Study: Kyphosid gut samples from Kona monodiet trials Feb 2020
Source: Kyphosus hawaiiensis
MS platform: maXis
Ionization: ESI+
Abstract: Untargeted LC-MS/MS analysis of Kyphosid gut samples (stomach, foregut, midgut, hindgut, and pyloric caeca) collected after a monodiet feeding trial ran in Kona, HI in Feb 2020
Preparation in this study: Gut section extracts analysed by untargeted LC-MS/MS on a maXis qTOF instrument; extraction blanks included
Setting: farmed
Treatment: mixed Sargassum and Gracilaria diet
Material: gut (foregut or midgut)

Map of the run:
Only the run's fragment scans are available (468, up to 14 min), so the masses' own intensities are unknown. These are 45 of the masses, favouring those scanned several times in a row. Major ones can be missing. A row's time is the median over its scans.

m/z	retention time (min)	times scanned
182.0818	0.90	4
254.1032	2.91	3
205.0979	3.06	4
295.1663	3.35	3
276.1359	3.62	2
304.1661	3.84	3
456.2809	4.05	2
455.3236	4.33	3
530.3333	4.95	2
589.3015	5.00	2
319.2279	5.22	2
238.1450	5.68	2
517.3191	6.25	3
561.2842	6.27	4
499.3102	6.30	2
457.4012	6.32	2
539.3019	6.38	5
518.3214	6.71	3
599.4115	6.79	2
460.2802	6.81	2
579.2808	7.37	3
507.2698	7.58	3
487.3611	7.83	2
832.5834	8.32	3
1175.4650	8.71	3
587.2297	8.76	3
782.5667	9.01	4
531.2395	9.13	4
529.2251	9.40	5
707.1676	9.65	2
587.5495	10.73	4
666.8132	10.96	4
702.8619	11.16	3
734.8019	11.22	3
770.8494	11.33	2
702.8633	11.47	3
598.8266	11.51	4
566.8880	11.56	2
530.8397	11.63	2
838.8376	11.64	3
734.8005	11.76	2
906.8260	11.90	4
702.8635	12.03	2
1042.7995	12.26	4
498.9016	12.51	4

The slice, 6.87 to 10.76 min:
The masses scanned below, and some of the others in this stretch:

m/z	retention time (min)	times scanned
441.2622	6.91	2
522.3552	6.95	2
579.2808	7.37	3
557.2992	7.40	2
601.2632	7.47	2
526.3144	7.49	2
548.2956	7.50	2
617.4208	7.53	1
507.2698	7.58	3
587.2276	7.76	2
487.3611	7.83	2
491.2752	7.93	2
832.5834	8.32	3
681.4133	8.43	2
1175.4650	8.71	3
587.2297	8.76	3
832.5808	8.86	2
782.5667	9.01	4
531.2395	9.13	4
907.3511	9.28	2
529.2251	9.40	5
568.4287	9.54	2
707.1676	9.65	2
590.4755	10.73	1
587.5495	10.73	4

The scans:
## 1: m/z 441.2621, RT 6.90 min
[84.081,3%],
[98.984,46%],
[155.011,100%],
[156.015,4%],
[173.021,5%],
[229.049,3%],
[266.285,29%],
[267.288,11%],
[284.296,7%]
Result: A weak lead: LPG O-14:1, C20H41O8P, [M+H]+. Another ion of the same compound would help confirm this. (p = 0.51).
Peaks: 173.021: C3H10O6P+; 155.011: C3H8O5P+; 98.984: H4O4P+

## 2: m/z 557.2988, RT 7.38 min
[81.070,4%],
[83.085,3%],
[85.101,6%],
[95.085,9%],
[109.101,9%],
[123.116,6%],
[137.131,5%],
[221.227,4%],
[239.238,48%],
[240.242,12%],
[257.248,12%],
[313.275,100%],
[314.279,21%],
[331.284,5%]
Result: A weak lead: SQMG 16:0, C25H48O11S, [M+H]+. (p = 0.66).
Peaks: 331.284: C19H39O4+; 313.275: C19H37O3+; 257.248: C16H33O2+; 239.238: C16H31O+; 221.227: C16H29+; 137.131: C10H17+; 123.116: C9H15+; 109.101: C8H13+; 95.085: C7H11+; 85.101: C6H13+; 81.070: C6H9+

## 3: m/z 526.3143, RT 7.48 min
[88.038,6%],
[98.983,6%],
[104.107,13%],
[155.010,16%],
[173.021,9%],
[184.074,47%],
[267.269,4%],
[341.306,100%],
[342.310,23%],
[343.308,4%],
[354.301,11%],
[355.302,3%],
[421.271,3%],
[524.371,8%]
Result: A weak lead: LPS 18:0, C24H48NO9P, [M+H]+. (p = 0.58).
Peaks: 354.301: C21H40NO3+; 341.306: C21H41O3+; 184.074: C5H15NO4P+; 173.021: C3H10O6P+; 155.010: C3H8O5P+; 104.107: C5H14NO+; 98.983: H4O4P+; 88.038: C3H6NO2+

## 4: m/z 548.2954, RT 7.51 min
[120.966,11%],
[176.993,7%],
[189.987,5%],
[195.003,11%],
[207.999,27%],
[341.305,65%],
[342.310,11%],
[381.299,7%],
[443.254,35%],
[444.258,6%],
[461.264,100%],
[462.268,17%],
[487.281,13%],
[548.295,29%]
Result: Appears at about the same time as scan 3, and the two masses fit one molecule, C24H48NO9P, as [M+H]+ there and [M+Na]+ here. A weak lead: LPS 18:0, C24H48NO9P, [M+Na]+. (p = 0.60).
Peaks: 548.295: precursor; 487.281: C23H45NaO7P+; 341.305: C21H41O3+; 207.999: C3H8NNaO6P+; 195.003: C3H9NaO6P+; 189.987: C3H6NNaO5P+; 176.993: C3H7NaO5P+

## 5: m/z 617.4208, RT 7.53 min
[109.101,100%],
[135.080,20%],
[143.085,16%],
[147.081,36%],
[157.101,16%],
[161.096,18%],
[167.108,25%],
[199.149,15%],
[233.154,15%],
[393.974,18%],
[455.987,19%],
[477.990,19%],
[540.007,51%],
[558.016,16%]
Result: C40H57O5+; most likely C40H56O5 as [M+H]+. No structure assigned. (p = 0.88). Likely class: Prenol lipids.
Possible structures for C40H56O5 [M+H]+ (probability): Fucoxanthinol, CC(C=C=C1C(C)(C)CC(O)CC1(C)O)=CC=CC(C)=CC=CC=C(C)C=CC=C(C)C(=O)CC12OC1(C)CC(O)CC2(C)C 0.30; CC(C=CC=C(C#CC1C(C)=CC(O)CC1(C)C)CO)=CC=CC=C(C)C=CC=C(C)C(=O)CC1C(C)(C)CC(O)CC1(C)O 0.11; Allenicmytiloxanthin, CC(C=C=C1C(C)(C)CC(O)CC1(C)O)=CC=CC(C)=CC=CC=C(C)C=CC=C(C)C(O)=CC(=O)C1(C)CC(O)CC1(C)C 0.05; CC(C=CC=C(C)C=CC12OC1(C)CC(O)CC2(C)C)=CC=CC=C(C)C=CC=C(C=C=C1C(C)(C)CC(O)CC1(C)O)CO 0.04; CC(C=CC=C(C)C=CC1C(C)(C)CC(O)CC1(C)O)=CC=CC=C(C)C=CC=C(C)C(=O)CC1(O)C(C)=CC(=O)CC1(C)C 0.03; not listed 0.47
Peaks: 233.154: C15H21O2+; 199.149: C15H19+; 167.108: C10H15O2+; 161.096: C11H13O+; 157.101: C12H13+; 147.081: C10H11O+; 143.085: C11H11+; 135.080: C9H11O+; 109.101: C8H13+

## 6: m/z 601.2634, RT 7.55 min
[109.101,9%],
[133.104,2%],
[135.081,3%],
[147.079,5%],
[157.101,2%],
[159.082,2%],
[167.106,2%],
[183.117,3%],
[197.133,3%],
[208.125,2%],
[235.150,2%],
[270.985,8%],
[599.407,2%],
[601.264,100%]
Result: Elutes with scan 2, and the two masses fit one molecule, C25H48O11S, as [M+H]+ there and [M+2Na-H]+ here. Going by this scan only: Best ion formula, uncertain: C30H42NaO11+. (p = 0.90).
Peaks: 601.264: precursor; 208.125: C16H16+•; 197.133: C15H17+; 183.117: C14H15+; 167.106: C10H15O2+; 157.101: C12H13+; 147.079: C10H11O+; 135.081: C9H11O+; 109.101: C8H13+

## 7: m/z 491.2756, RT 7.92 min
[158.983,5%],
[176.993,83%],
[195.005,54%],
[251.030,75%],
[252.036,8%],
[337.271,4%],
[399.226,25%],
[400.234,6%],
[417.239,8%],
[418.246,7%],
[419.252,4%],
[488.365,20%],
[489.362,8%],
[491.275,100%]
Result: A weak lead: LPG O-16:1, C22H45O8P, [M+Na]+. (p = 0.69).
Peaks: 491.275: precursor; 419.252: C19H41NaO6P+; 399.226: C19H37NaO5P+; 337.271: C19H38NaO3+; 251.030: C6H13NaO7P+; 176.993: C3H7NaO5P+; 158.983: C5H4O4P+

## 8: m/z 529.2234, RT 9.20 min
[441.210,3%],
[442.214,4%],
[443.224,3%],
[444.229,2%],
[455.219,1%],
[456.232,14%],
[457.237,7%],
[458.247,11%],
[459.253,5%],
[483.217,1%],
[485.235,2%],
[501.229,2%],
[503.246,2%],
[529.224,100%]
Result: Unassigned.

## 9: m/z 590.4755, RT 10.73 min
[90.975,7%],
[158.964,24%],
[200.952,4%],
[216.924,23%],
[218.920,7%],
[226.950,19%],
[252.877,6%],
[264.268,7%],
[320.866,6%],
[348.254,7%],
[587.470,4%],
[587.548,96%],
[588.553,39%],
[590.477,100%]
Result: Best ion formula, uncertain: C34H65NNaO5+. Some main peaks are unassigned, so the spectrum may be mixed.

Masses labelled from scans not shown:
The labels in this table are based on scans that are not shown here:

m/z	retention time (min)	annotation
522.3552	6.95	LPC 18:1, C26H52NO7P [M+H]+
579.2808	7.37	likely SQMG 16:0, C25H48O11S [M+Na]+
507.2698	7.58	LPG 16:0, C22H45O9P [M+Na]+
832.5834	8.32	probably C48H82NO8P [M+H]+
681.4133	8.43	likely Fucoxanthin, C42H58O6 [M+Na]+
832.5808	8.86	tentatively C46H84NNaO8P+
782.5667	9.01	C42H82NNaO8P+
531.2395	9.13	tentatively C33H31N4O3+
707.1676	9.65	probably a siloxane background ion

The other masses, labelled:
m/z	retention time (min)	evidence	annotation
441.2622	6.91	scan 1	tentatively LPG O-14:1, C20H41O8P [M+H]+
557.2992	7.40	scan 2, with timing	probably [M+H]+ of the molecule that gives 579.2808 (likely SQMG 16:0)
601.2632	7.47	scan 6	tentatively C30H42NaO11+
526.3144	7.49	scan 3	tentatively LPS 18:0, C24H48NO9P [M+H]+
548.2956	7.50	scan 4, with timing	probably [M+Na]+ of the molecule that gives 526.3144 (tentatively LPS 18:0)
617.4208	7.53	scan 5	probably C40H56O5 [M+H]+
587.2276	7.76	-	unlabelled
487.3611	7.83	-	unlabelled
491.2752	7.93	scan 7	tentatively LPG O-16:1, C22H45O8P [M+Na]+
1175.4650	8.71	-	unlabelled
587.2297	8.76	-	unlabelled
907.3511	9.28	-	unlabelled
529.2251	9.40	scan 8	unlabelled
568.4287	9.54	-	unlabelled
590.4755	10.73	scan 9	tentatively C34H65NNaO5+ (the spectrum may be mixed)
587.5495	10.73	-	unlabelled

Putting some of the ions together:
- At 7.37 min, 2 masses probably come from one molecule, likely SQMG 16:0 (C25H48O11S): 579.2808 [M+Na]+ and 557.2992 [M+H]+.
- At 7.49 min, 2 masses probably come from one molecule, tentatively LPS 18:0 (C24H48NO9P): 526.3144 [M+H]+ and 548.2956 [M+Na]+.